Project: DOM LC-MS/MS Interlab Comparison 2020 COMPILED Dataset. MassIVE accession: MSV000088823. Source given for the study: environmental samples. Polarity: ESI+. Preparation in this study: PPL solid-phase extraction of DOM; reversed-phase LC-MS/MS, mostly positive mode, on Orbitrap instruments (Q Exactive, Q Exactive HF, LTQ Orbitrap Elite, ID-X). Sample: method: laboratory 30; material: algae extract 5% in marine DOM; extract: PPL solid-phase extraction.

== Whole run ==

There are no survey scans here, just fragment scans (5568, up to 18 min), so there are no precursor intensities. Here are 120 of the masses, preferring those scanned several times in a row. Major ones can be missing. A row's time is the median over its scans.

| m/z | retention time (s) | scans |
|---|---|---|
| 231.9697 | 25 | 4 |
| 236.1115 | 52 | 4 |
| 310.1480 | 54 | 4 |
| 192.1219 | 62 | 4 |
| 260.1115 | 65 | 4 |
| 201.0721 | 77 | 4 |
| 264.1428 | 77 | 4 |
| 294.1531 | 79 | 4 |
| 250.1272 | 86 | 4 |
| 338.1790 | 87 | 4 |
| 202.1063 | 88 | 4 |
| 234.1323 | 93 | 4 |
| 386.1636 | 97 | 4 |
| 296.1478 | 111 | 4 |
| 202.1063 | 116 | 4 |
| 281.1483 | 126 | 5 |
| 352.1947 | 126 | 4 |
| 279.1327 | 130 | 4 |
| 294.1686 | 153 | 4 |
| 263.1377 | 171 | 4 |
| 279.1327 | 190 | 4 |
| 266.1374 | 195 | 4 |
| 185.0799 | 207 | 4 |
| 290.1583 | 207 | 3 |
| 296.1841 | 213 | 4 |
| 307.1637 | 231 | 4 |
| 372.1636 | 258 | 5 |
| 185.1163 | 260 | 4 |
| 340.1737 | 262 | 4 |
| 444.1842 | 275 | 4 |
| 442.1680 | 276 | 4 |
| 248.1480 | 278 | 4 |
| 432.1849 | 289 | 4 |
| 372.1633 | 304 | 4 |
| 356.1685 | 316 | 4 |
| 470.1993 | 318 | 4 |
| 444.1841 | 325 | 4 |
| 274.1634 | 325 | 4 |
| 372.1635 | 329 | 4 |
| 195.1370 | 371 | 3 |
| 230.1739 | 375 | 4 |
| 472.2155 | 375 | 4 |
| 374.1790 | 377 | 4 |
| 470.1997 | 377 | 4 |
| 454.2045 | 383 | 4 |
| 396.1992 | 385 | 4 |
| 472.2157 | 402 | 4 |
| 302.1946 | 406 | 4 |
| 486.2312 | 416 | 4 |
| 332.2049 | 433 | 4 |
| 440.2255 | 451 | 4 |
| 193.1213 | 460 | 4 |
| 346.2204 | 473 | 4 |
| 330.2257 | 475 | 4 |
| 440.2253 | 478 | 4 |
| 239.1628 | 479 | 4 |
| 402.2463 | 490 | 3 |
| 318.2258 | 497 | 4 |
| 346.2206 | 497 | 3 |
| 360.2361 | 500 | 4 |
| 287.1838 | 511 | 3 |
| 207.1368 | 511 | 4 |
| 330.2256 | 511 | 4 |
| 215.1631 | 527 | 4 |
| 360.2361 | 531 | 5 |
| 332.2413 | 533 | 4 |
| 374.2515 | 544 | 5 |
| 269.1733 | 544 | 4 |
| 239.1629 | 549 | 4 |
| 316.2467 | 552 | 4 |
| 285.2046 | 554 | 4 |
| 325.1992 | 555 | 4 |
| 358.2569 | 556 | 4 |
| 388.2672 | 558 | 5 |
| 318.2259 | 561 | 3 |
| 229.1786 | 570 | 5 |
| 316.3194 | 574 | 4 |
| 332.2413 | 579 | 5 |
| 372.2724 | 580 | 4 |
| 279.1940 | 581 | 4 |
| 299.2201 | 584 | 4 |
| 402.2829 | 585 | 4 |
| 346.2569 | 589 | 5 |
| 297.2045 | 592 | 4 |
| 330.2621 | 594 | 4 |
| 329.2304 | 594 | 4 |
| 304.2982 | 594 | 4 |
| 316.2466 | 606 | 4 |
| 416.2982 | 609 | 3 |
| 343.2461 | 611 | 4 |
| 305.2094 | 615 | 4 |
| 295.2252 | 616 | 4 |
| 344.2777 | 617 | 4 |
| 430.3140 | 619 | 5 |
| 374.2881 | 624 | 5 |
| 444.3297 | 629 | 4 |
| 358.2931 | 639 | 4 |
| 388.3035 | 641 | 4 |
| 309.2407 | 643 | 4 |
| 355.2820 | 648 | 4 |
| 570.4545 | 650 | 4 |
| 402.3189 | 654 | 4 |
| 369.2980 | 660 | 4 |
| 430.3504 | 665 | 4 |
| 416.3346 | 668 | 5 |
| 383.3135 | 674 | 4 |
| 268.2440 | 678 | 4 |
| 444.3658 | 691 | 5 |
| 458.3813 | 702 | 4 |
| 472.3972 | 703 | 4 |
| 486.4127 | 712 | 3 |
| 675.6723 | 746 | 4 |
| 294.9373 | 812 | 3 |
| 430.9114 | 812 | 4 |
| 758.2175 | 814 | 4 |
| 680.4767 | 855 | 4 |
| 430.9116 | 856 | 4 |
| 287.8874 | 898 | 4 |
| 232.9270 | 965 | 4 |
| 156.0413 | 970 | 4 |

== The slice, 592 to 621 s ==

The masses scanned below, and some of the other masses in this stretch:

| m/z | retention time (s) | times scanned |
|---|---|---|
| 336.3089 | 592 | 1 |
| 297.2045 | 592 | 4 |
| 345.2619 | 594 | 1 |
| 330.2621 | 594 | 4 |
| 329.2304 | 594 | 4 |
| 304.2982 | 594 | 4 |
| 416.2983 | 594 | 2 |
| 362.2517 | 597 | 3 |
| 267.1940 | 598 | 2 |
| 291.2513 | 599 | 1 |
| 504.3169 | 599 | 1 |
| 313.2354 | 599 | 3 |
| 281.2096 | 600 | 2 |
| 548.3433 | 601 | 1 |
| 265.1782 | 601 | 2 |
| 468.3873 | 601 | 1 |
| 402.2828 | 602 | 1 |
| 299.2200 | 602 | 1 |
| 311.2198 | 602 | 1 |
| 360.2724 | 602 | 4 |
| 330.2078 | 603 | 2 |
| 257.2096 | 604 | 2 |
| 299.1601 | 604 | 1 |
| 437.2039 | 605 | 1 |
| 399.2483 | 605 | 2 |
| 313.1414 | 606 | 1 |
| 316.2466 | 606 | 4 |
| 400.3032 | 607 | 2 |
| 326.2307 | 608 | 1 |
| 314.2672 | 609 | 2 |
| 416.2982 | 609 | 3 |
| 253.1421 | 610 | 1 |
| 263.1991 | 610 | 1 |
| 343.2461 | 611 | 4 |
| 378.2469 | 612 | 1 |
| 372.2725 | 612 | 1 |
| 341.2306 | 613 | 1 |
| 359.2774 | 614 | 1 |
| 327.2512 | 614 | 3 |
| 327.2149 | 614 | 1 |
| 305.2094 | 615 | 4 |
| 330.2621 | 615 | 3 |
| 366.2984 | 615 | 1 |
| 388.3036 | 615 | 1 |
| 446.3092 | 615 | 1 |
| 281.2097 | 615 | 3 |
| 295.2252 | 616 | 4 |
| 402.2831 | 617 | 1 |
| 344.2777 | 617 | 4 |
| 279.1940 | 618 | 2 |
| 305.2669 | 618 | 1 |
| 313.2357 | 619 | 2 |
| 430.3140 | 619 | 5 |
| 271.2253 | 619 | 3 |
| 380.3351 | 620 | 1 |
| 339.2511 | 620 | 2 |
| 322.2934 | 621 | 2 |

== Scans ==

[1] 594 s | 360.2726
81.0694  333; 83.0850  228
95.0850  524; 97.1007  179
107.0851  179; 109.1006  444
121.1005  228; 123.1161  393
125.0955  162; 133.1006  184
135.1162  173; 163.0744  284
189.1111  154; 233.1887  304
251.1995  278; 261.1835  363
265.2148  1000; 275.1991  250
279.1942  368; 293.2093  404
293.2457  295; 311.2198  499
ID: The ion is C19H38NO5+.
Annotated peaks: 81.0694 = C6H9+ | 83.0850 = C6H11+ | 95.0850 = C7H11+ | 97.1007 = C7H13+ | 107.0851 = C8H11+ | 109.1006 = C8H13+ | 121.1005 = C9H13+ | 123.1161 = C9H15+ | 125.0955 = C8H13O+ | 133.1006 = C10H13+ | 135.1162 = C10H15+ | 163.0744 = C10H11O2+ | 189.1111 = C9H17O4+ | 233.1887 = C16H25O+ | 251.1995 = C16H27O2+ | 261.1835 = C17H25O2+ | 265.2148 = C17H29O2+ | 275.1991 = C18H27O2+ | 279.1942 = C17H27O3+ | 293.2093 = C18H29O3+ | 311.2198 = C18H31O4+

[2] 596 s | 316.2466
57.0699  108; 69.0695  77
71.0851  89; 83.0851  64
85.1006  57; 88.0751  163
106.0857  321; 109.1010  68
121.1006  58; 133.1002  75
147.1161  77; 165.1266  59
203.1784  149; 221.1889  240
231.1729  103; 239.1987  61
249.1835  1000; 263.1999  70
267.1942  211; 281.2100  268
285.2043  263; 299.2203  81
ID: The ion is C17H34NO4+.
Annotated peaks: 57.0699 = C4H9+ | 69.0695 = C5H9+ | 71.0851 = C5H11+ | 83.0851 = C6H11+ | 85.1006 = C6H13+ | 109.1010 = C8H13+ | 121.1006 = C9H13+ | 133.1002 = C10H13+ | 147.1161 = C11H15+ | 165.1266 = C11H17O+ | 203.1784 = C15H23+ | 221.1889 = C15H25O+ | 231.1729 = C16H23O+ | 239.1987 = C15H27O2+ (loss of C2H7NO2) | 249.1835 = C16H25O2+ | 263.1999 = C17H27O2+ (loss of 2 H2O + NH3) | 267.1942 = C16H27O3+ | 281.2100 = C17H29O3+ (loss of H2O + NH3) | 285.2043 = C16H29O4+ (loss of CH5N) | 299.2203 = C17H31O4+ (loss of NH3)

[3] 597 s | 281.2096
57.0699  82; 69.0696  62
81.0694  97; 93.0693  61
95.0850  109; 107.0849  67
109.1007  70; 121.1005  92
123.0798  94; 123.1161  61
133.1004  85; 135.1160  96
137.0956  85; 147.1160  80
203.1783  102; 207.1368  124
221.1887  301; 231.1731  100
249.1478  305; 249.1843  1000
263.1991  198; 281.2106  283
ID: The ion is C17H29O3+.
Annotated peaks: 57.0699 = C4H9+ | 69.0696 = C5H9+ | 81.0694 = C6H9+ | 93.0693 = C7H9+ | 95.0850 = C7H11+ | 107.0849 = C8H11+ | 109.1007 = C8H13+ | 121.1005 = C9H13+ | 123.0798 = C8H11O+ | 123.1161 = C9H15+ | 133.1004 = C10H13+ | 135.1160 = C10H15+ | 137.0956 = C9H13O+ | 147.1160 = C11H15+ | 203.1783 = C15H23+ (loss of C2H6O3) | 207.1368 = C13H19O2+ (loss of C4H10O) | 221.1887 = C15H25O+ (loss of C2H4O2) | 231.1731 = C16H23O+ | 249.1843 = C16H25O2+ (loss of CH4O) | 263.1991 = C17H27O2+ (loss of H2O) | 281.2106 = C17H29O3+ (precursor)

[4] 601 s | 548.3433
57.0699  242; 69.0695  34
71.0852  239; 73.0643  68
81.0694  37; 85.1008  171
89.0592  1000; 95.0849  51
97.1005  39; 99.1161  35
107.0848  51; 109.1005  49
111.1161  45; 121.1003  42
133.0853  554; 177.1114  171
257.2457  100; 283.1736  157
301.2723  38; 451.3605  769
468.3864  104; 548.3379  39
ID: [M+NH4]+ of C24H50O10S; a weak lead is CCCCCCCCCCCCOCCOCCOCCOCCOCCOCCOS(=O)(=O)O or something close to it.
Annotated peaks: 57.0699 = C4H9+ | 71.0852 = C5H11+ | 73.0643 = C4H9O+ | 85.1008 = C6H13+ | 89.0592 = C4H9O2+ | 95.0849 = C7H11+ | 107.0848 = C8H11+ | 109.1005 = C8H13+ | 111.1161 = C8H15+ | 121.1003 = C9H13+ | 133.0853 = C6H13O3+ | 177.1114 = C8H17O4+ | 257.2457 = C16H33O2+ | 283.1736 = C12H27O7+ | 451.3605 = C24H51O7+ (loss of H3NO3S) | 548.3379 = C24H54NO10S+ (precursor)

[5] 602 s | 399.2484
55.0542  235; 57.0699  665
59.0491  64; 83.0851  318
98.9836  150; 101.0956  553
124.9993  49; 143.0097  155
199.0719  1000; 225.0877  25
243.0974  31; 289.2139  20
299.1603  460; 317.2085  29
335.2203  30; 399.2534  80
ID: [M+H]+ of C18H39O7P: Tri(butoxyethyl)phosphate, CCCCOCCOP(=O)(OCCOCCCC)OCCOCCCC. Class: Organic phosphoric acids and derivatives.
Candidates for C18H39O7P [M+H]+, with the chance of each: 0.97 Tri(butoxyethyl)phosphate, CCCCOCCOP(=O)(OCCOCCCC)OCCOCCCC | 0.03 not listed
Annotated peaks: 55.0542 = C4H7+ | 57.0699 = C4H9+ (*CCCC) | 59.0491 = C3H7O+ | 83.0851 = C6H11+ | 98.9836 = H4O4P+ | 101.0956 = C6H13O+ (*CCOCCCC) | 124.9993 = C2H6O4P+ | 143.0097 = C2H8O5P+ | 199.0719 = C6H16O5P+ | 299.1603 = C12H28O6P+ (*OP(=O)(OCCOCCCC)OCCOCCCC)

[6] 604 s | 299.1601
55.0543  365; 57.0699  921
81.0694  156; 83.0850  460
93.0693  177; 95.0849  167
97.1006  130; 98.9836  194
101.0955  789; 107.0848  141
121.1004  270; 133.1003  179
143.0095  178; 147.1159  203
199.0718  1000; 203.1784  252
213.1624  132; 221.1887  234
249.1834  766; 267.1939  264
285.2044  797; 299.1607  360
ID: [M+H]+ of C12H27O6P; probably Bis(2-butoxyethyl) hydrogen phosphate, CCCCOCCOP(=O)(O)OCCOCCCC or a near isomer. Class: Organic phosphoric acids and derivatives.
Candidates for C12H27O6P [M+H]+, with the chance of each: 0.49 Bis(2-butoxyethyl) hydrogen phosphate, CCCCOCCOP(=O)(O)OCCOCCCC | 0.03 bis[2-(2-methylpropoxy)ethyl] hydrogen phosphate, CC(C)COCCOP(=O)(O)OCCOCC(C)C | 0.48 not listed
Annotated peaks: 55.0543 = C4H7+ | 57.0699 = C4H9+ | 81.0694 = C6H9+ | 83.0850 = C6H11+ | 93.0693 = C7H9+ | 95.0849 = C7H11+ | 97.1006 = C7H13+ | 98.9836 = H4O4P+ | 101.0955 = C6H13O+ | 107.0848 = C8H11+ | 121.1004 = C9H13+ | 133.1003 = C10H13+ | 143.0095 = C2H8O5P+ | 147.1159 = C11H15+ | 199.0718 = C6H16O5P+ | 299.1607 = C12H28O6P+ (precursor)

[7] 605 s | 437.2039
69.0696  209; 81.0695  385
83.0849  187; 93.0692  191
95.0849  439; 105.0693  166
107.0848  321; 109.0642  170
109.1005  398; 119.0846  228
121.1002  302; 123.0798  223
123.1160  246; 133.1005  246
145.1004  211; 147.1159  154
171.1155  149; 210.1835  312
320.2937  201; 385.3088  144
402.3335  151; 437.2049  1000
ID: Comes out with scan 5, and together they fit one molecule, C18H39O7P, as [M+H]+ there and [M+K]+ here. Likely Tri(butoxyethyl)phosphate, CCCCOCCOP(=O)(OCCOCCCC)OCCOCCCC (C18H39O7P, [M+K]+). This ion alone may not settle the call.
Annotated peaks: 69.0696 = C5H9+ | 81.0695 = C6H9+ | 83.0849 = C6H11+ | 93.0692 = C7H9+ | 95.0849 = C7H11+ | 105.0693 = C8H9+ | 107.0848 = C8H11+ | 109.0642 = C7H9O+ | 109.1005 = C8H13+ | 119.0846 = C9H11+ | 121.1002 = C9H13+ | 123.0798 = C8H11O+ | 123.1160 = C9H15+ | 133.1005 = C10H13+ | 145.1004 = C11H13+ | 147.1159 = C11H15+ | 171.1155 = C13H15+ | 437.2049 = C18H39KO7P+ (precursor)

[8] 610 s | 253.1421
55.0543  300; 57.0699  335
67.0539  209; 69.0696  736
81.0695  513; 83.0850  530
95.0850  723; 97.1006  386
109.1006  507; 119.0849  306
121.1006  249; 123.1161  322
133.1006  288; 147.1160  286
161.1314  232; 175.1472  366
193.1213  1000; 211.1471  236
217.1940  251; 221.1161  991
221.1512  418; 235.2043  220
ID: The ion is C14H21O4+. This scan alone may not settle the call.
Annotated peaks: 55.0543 = C4H7+ | 57.0699 = C4H9+ | 67.0539 = C5H7+ | 69.0696 = C5H9+ | 81.0695 = C6H9+ | 83.0850 = C6H11+ | 95.0850 = C7H11+ | 97.1006 = C7H13+ | 109.1006 = C8H13+ | 119.0849 = C9H11+ | 121.1006 = C9H13+ | 123.1161 = C9H15+ | 133.1006 = C10H13+ | 147.1160 = C11H15+ | 161.1314 = C12H17+ (loss of C2H4O4) | 175.1472 = C13H19+ (loss of CH2O4) | 193.1213 = C12H17O2+ (loss of C2H4O2) | 221.1161 = C13H17O3+ (loss of CH4O)

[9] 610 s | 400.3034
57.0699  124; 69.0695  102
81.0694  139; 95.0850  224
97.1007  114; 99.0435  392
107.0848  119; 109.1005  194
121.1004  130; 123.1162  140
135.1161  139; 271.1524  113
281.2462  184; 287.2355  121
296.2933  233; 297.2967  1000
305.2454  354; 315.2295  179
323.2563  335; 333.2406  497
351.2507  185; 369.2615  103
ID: The ion is C22H42NO5+.
Annotated peaks: 57.0699 = C4H9+ | 69.0695 = C5H9+ | 81.0694 = C6H9+ | 95.0850 = C7H11+ | 97.1007 = C7H13+ | 99.0435 = C5H7O2+ | 107.0848 = C8H11+ | 109.1005 = C8H13+ | 121.1004 = C9H13+ | 123.1162 = C9H15+ | 135.1161 = C10H15+ | 271.1524 = C14H23O5+ | 281.2462 = C18H33O2+ | 287.2355 = C20H31O+ | 296.2933 = C19H38NO+ | 305.2454 = C20H33O2+ | 315.2295 = C21H31O2+ | 323.2563 = C20H35O3+ (loss of C2H7NO2) | 333.2406 = C21H33O3+ | 351.2507 = C21H35O4+ | 369.2615 = C21H37O5+ (loss of CH5N)

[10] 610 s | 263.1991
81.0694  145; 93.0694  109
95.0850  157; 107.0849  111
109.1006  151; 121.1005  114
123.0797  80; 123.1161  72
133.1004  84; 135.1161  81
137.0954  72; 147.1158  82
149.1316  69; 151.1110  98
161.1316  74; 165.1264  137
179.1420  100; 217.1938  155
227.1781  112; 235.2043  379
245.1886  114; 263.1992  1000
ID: The ion is C17H27O2+.
Annotated peaks: 81.0694 = C6H9+ | 93.0694 = C7H9+ | 95.0850 = C7H11+ | 107.0849 = C8H11+ | 109.1006 = C8H13+ | 121.1005 = C9H13+ | 123.0797 = C8H11O+ | 123.1161 = C9H15+ | 133.1004 = C10H13+ | 135.1161 = C10H15+ | 137.0954 = C9H13O+ | 147.1158 = C11H15+ | 149.1316 = C11H17+ | 151.1110 = C10H15O+ | 161.1316 = C12H17+ | 165.1264 = C11H17O+ (loss of C6H10O) | 179.1420 = C12H19O+ (loss of C5H8O) | 217.1938 = C16H25+ (loss of CH2O2) | 227.1781 = C17H23+ (loss of 2 H2O) | 235.2043 = C16H27O+ (loss of CO) | 245.1886 = C17H25O+ (loss of H2O) | 263.1992 = C17H27O2+ (precursor)

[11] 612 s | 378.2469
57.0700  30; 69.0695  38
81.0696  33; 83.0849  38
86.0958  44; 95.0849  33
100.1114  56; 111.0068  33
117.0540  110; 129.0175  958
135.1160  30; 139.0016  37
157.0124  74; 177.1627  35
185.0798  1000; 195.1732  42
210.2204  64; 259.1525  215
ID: Tributyl citrate, CCCCOC(=O)CC(O)(CC(=O)OCCCC)C(=O)OCCCC or a close isomer (C18H32O7, [M+NH4]+). Class: Carboxylic acids and derivatives.
Candidates for C18H32O7 [M+NH4]+, with the chance of each: 0.29 Tributyl citrate, CCCCOC(=O)CC(O)(CC(=O)OCCCC)C(=O)OCCCC | 0.05 tris(2-methylpropyl) 2-hydroxypropane-1,2,3-tricarboxylate, CC(C)COC(=O)CC(O)(CC(=O)OCC(C)C)C(=O)OCC(C)C | 0.66 not listed
Annotated peaks: 117.0540 = C5H9O3+ | 129.0175 = C5H5O4+ | 157.0124 = C6H5O5+ | 185.0798 = C9H13O4+ | 195.1732 = C13H23O+ | 210.2204 = C14H28N+ | 259.1525 = C13H23O5+

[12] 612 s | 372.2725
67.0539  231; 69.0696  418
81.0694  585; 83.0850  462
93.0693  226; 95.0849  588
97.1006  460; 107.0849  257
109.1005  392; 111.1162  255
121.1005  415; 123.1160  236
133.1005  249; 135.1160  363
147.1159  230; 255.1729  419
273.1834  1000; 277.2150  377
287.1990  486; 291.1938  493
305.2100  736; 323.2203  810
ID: The ion is C20H38NO5+.
Annotated peaks: 67.0539 = C5H7+ | 69.0696 = C5H9+ | 81.0694 = C6H9+ | 83.0850 = C6H11+ | 93.0693 = C7H9+ | 95.0849 = C7H11+ | 97.1006 = C7H13+ | 107.0849 = C8H11+ | 109.1005 = C8H13+ | 111.1162 = C8H15+ | 121.1005 = C9H13+ | 123.1160 = C9H15+ | 133.1005 = C10H13+ | 135.1160 = C10H15+ | 147.1159 = C11H15+ | 255.1729 = C18H23O+ | 273.1834 = C18H25O2+ | 277.2150 = C18H29O2+ | 287.1990 = C19H27O2+ | 291.1938 = C18H27O3+ | 305.2100 = C19H29O3+ | 323.2203 = C19H31O4+

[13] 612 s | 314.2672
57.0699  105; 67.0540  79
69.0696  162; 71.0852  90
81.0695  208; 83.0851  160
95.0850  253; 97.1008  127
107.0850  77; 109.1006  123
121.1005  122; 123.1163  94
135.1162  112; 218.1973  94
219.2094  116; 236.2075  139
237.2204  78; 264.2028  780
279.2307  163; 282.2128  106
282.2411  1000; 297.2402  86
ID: The ion is C18H36NO3+.
Annotated peaks: 57.0699 = C4H9+ | 67.0540 = C5H7+ | 69.0696 = C5H9+ | 71.0852 = C5H11+ | 81.0695 = C6H9+ | 83.0851 = C6H11+ | 95.0850 = C7H11+ | 97.1008 = C7H13+ | 107.0850 = C8H11+ | 109.1006 = C8H13+ | 121.1005 = C9H13+ | 123.1163 = C9H15+ | 135.1162 = C10H15+ | 219.2094 = C16H27+ | 237.2204 = C16H29O+ (loss of C2H7NO2) | 279.2307 = C18H31O2+ (loss of H2O + NH3) | 282.2411 = C17H32NO2+ (loss of CH4O) | 297.2402 = C18H33O3+ (loss of NH3)

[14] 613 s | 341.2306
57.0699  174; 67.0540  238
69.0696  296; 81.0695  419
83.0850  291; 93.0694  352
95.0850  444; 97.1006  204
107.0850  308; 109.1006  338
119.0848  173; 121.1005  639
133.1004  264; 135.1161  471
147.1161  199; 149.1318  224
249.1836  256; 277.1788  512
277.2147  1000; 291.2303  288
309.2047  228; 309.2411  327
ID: Level 3: related to the [M+H]+ ion of Nephromopsic acid, CCCCCCCCCCCCCC1OC(=O)C(C)C1C(=O)O, with +O -H2 (+13.9793 Da). That gives C19H32O5 ([M+H]+). The scaffold is a hypothesis.
Annotated peaks: 57.0699 = C4H9+ | 67.0540 = C5H7+ | 69.0696 = C5H9+ | 81.0695 = C6H9+ | 83.0850 = C6H11+ | 93.0694 = C7H9+ | 95.0850 = C7H11+ | 97.1006 = C7H13+ | 107.0850 = C8H11+ | 109.1006 = C8H13+ | 119.0848 = C9H11+ | 121.1005 = C9H13+ | 133.1004 = C10H13+ | 135.1161 = C10H15+ | 147.1161 = C11H15+ | 277.2147 = C18H29O2+ (loss of CH2O2 + H2O)

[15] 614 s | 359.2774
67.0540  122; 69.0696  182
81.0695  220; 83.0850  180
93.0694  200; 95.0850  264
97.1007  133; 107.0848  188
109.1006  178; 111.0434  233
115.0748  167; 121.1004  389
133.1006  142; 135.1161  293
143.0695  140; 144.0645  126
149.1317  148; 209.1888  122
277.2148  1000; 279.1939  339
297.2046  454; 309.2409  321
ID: C20H39O5+; most likely C20H38O5 as [M+H]+. No structure assigned.
Annotated peaks: 67.0540 = C5H7+ | 69.0696 = C5H9+ | 81.0695 = C6H9+ | 83.0850 = C6H11+ | 93.0694 = C7H9+ | 95.0850 = C7H11+ | 97.1007 = C7H13+ | 107.0848 = C8H11+ | 109.1006 = C8H13+ | 111.0434 = C6H7O2+ | 115.0748 = C6H11O2+ | 121.1004 = C9H13+ | 133.1006 = C10H13+ | 135.1161 = C10H15+ | 143.0695 = C7H11O3+ | 149.1317 = C11H17+ | 209.1888 = C14H25O+ | 277.2148 = C18H29O2+ | 279.1939 = C17H27O3+ | 297.2046 = C17H29O4+ | 309.2409 = C19H33O3+

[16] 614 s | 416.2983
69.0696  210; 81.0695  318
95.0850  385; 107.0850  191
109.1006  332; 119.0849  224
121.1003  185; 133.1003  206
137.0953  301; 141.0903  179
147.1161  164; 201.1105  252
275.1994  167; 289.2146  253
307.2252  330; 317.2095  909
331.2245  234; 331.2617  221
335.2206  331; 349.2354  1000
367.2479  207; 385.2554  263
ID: C22H42NO6+; most likely C22H38O6 as [M+NH4]+. No structure assigned.
Annotated peaks: 69.0696 = C5H9+ | 81.0695 = C6H9+ | 95.0850 = C7H11+ | 107.0850 = C8H11+ | 109.1006 = C8H13+ | 119.0849 = C9H11+ | 121.1003 = C9H13+ | 133.1003 = C10H13+ | 137.0953 = C9H13O+ | 141.0903 = C8H13O2+ | 147.1161 = C11H15+ | 201.1105 = C10H17O4+ | 289.2146 = C19H29O2+ | 307.2252 = C19H31O3+ | 317.2095 = C20H29O3+ | 331.2245 = C21H31O3+ | 335.2206 = C20H31O4+ | 349.2354 = C21H33O4+ | 385.2554 = C21H37O6+ (loss of CH5N)

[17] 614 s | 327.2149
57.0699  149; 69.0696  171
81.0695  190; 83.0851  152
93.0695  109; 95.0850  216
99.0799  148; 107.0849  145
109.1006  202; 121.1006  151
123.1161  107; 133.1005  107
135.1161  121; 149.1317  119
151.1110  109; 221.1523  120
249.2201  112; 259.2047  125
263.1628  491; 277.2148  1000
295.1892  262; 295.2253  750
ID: The ion is C18H31O5+.
Annotated peaks: 57.0699 = C4H9+ | 69.0696 = C5H9+ | 81.0695 = C6H9+ | 83.0851 = C6H11+ | 93.0695 = C7H9+ | 95.0850 = C7H11+ | 99.0799 = C6H11O+ | 107.0849 = C8H11+ | 109.1006 = C8H13+ | 121.1006 = C9H13+ | 123.1161 = C9H15+ | 133.1005 = C10H13+ | 135.1161 = C10H15+ | 149.1317 = C11H17+ | 151.1110 = C10H15O+ | 221.1523 = C14H21O2+ | 249.2201 = C17H29O+ (loss of CH2O4) | 263.1628 = C16H23O3+ | 295.1892 = C17H27O4+ (loss of CH4O)

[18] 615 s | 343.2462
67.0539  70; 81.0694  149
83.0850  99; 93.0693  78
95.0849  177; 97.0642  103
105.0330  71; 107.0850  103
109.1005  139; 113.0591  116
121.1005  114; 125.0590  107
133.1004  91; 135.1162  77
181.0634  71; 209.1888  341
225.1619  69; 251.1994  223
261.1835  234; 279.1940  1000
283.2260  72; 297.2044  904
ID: C19H35O5+; most likely C19H34O5 as [M+H]+. No structure assigned.
Annotated peaks: 67.0539 = C5H7+ | 81.0694 = C6H9+ | 83.0850 = C6H11+ | 93.0693 = C7H9+ | 95.0849 = C7H11+ | 97.0642 = C6H9O+ | 105.0330 = C7H5O+ | 107.0850 = C8H11+ | 109.1005 = C8H13+ | 113.0591 = C6H9O2+ | 121.1005 = C9H13+ | 125.0590 = C7H9O2+ | 133.1004 = C10H13+ | 135.1162 = C10H15+ | 209.1888 = C14H25O+ | 225.1619 = C17H21+ | 251.1994 = C16H27O2+ (loss of C3H8O3) | 261.1835 = C17H25O2+ | 279.1940 = C17H27O3+ | 283.2260 = C17H31O3+ (loss of C2H4O2) | 297.2044 = C17H29O4+ (loss of C2H6O)

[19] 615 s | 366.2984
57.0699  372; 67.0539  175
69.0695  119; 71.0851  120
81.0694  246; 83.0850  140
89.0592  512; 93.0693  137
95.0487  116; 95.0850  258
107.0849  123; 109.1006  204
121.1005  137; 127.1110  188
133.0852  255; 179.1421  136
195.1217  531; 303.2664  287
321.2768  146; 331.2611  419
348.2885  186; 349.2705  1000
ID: The ion is C22H40NO3+.
Annotated peaks: 57.0699 = C4H9+ | 67.0539 = C5H7+ | 69.0695 = C5H9+ | 71.0851 = C5H11+ | 81.0694 = C6H9+ | 83.0850 = C6H11+ | 93.0693 = C7H9+ | 95.0487 = C6H7O+ | 95.0850 = C7H11+ | 107.0849 = C8H11+ | 109.1006 = C8H13+ | 121.1005 = C9H13+ | 127.1110 = C8H15O+ | 179.1421 = C12H19O+ | 303.2664 = C21H35O+ (loss of CH5NO2) | 321.2768 = C21H37O2+ (loss of CH3NO) | 331.2611 = C22H35O2+ (loss of H2O + NH3) | 348.2885 = C22H38NO2+ (loss of H2O)

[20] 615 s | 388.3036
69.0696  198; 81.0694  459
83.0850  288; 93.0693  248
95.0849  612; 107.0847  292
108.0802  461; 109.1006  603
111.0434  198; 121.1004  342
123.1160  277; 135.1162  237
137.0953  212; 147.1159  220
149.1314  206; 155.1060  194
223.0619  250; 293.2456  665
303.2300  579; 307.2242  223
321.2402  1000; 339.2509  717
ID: The ion is C21H42NO5+.
Annotated peaks: 69.0696 = C5H9+ | 81.0694 = C6H9+ | 83.0850 = C6H11+ | 93.0693 = C7H9+ | 95.0849 = C7H11+ | 107.0847 = C8H11+ | 109.1006 = C8H13+ | 111.0434 = C6H7O2+ | 121.1004 = C9H13+ | 123.1160 = C9H15+ | 135.1162 = C10H15+ | 137.0953 = C9H13O+ | 147.1159 = C11H15+ | 149.1314 = C11H17+ | 155.1060 = C9H15O2+ | 293.2456 = C19H33O2+ | 303.2300 = C20H31O2+ | 307.2242 = C19H31O3+ | 321.2402 = C20H33O3+ | 339.2509 = C20H35O4+

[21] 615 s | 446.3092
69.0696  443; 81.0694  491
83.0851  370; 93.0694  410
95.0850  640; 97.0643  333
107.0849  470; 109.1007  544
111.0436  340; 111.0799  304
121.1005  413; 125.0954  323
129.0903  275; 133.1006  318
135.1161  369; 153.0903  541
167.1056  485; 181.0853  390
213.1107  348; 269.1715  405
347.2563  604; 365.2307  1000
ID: C23H44NO7+; most likely C23H40O7 as [M+NH4]+. No structure assigned.
Annotated peaks: 69.0696 = C5H9+ | 81.0694 = C6H9+ | 83.0851 = C6H11+ | 93.0694 = C7H9+ | 95.0850 = C7H11+ | 97.0643 = C6H9O+ | 107.0849 = C8H11+ | 109.1007 = C8H13+ | 111.0436 = C6H7O2+ | 111.0799 = C7H11O+ | 121.1005 = C9H13+ | 125.0954 = C8H13O+ | 129.0903 = C7H13O2+ | 133.1006 = C10H13+ | 135.1161 = C10H15+ | 153.0903 = C9H13O2+ | 167.1056 = C10H15O2+ | 181.0853 = C10H13O3+ | 213.1107 = C11H17O4+ | 347.2563 = C22H35O3+ | 365.2307 = C21H33O5+

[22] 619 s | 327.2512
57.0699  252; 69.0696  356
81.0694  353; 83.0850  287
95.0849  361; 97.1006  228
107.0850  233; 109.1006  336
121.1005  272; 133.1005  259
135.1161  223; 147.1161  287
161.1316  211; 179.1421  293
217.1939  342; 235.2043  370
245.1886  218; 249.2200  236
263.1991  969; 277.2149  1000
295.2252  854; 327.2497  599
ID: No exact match. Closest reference: FA 18:1;O methyl ester ([M+H-H2O]+ 295.2632), shifted by +31.9898 (+O2). That gives C19H35O4+. Treat the relationship as a lead only.
Annotated peaks: 57.0699 = C4H9+ | 69.0696 = C5H9+ | 81.0694 = C6H9+ | 83.0850 = C6H11+ | 95.0849 = C7H11+ | 97.1006 = C7H13+ | 107.0850 = C8H11+ | 109.1006 = C8H13+ | 121.1005 = C9H13+ | 133.1005 = C10H13+ | 135.1161 = C10H15+ | 147.1161 = C11H15+ | 161.1316 = C12H17+ | 179.1421 = C12H19O+ | 277.2149 = C18H29O2+ | 295.2252 = C18H31O3+ (loss of CH4O) | 327.2497 = C19H35O4+ (precursor)

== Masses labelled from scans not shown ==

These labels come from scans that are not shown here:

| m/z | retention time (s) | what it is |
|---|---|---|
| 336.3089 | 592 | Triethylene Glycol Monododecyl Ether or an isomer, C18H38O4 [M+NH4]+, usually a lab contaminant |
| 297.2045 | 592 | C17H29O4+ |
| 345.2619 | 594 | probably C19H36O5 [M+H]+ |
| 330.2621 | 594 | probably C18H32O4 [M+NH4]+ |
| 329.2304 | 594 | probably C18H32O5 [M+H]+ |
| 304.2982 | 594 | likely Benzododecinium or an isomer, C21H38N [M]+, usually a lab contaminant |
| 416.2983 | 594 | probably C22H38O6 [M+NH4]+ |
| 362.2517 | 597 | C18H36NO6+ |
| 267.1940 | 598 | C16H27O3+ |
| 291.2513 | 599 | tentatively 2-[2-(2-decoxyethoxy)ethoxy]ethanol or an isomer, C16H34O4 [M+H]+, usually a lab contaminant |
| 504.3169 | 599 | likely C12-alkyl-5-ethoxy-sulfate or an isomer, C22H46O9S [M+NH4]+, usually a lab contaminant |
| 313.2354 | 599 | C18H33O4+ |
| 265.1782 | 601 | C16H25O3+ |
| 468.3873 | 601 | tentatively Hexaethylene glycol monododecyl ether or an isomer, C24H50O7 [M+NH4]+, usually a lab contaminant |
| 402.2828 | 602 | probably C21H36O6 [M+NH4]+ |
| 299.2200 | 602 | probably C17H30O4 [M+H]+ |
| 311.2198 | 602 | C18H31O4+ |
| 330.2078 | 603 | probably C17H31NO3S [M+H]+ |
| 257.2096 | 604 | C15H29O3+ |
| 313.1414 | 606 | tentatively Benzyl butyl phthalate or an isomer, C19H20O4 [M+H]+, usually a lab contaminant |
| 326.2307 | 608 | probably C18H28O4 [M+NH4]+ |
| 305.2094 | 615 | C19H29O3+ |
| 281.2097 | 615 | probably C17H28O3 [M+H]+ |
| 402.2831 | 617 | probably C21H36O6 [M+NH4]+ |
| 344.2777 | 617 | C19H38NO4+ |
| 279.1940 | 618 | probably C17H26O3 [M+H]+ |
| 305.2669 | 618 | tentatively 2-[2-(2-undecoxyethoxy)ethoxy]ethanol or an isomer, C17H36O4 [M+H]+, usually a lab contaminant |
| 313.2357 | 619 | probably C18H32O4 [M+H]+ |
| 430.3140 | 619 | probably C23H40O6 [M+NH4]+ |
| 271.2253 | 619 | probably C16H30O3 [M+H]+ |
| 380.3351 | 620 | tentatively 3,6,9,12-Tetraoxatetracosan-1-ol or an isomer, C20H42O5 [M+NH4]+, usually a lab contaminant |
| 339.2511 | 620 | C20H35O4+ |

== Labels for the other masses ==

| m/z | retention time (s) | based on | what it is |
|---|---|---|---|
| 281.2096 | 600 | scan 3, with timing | probably [M+H-H2O]+ of the molecule that gives 299.2200 (C17H30O4) |
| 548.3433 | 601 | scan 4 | tentatively CCCCCCCCCCCCOCCOCCOCCOCCOCCOCCOS(=O)(=O)O or an isomer, C24H50O10S [M+NH4]+, usually a lab contaminant |
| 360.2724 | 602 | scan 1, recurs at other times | C19H38NO5+ (perhaps background, or a peak's tail) |
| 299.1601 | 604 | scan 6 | likely Bis(2-butoxyethyl) hydrogen phosphate or an isomer, C12H27O6P [M+H]+, usually a lab contaminant |
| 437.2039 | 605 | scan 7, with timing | probably [M+K]+ of the molecule that gives 399.2483 (Tri(butoxyethyl)phosphate), usually a lab contaminant |
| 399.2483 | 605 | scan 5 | Tri(butoxyethyl)phosphate, C18H39O7P [M+H]+, usually a lab contaminant |
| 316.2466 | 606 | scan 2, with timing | probably [M+NH4]+ of the molecule that gives 299.2200 (C17H30O4) |
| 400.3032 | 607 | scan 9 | C22H42NO5+ |
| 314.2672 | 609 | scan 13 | C18H36NO3+ |
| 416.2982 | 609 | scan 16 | probably C22H38O6 [M+NH4]+ |
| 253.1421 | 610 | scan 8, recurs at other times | probably C14H21O4+ (perhaps background, or a peak's tail) |
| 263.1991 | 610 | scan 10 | C17H27O2+ |
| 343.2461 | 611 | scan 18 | probably C19H34O5 [M+H]+ |
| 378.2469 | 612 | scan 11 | Tributyl citrate or an isomer, C18H32O7 [M+NH4]+, usually a lab contaminant |
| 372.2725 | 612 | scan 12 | C20H38NO5+ |
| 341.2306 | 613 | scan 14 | probably C19H32O5 [M+H]+ |
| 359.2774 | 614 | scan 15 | probably C20H38O5 [M+H]+ |
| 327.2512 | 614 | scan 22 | C19H35O4+ |
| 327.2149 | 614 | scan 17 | C18H31O5+ |
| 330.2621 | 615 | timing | probably [M+NH4]+ of the molecule that gives 313.2357 (C18H32O4) |
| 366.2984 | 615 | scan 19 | C22H40NO3+ |
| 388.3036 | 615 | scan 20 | C21H42NO5+ |
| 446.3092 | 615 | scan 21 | probably C23H40O7 [M+NH4]+ |
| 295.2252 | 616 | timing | probably [M+H-H2O]+ of the molecule that gives 313.2357 (C18H32O4) |
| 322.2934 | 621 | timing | probably [M+NH4]+ of the molecule that gives 305.2669 (tentatively 2-[2-(2-undecoxyethoxy)ethoxy]ethanol or an isomer), usually a lab contaminant |

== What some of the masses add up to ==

- At 602 s, 3 masses probably come from one molecule, C17H30O4: 299.2200 [M+H]+, 316.2466 [M+NH4]+ and 281.2096 [M+H-H2O]+.
- At 605 s, 2 masses probably come from one molecule, Tri(butoxyethyl)phosphate (C18H39O7P), usually a lab contaminant: 399.2483 [M+H]+ and 437.2039 [M+K]+.
- At 618 s, 2 masses probably come from one molecule, tentatively 2-[2-(2-undecoxyethoxy)ethoxy]ethanol or an isomer (C17H36O4), usually a lab contaminant: 305.2669 [M+H]+ and 322.2934 [M+NH4]+.
- At 619 s, 3 masses probably come from one molecule, C18H32O4: 313.2357 [M+H]+, 330.2621 [M+NH4]+ and 295.2252 [M+H-H2O]+.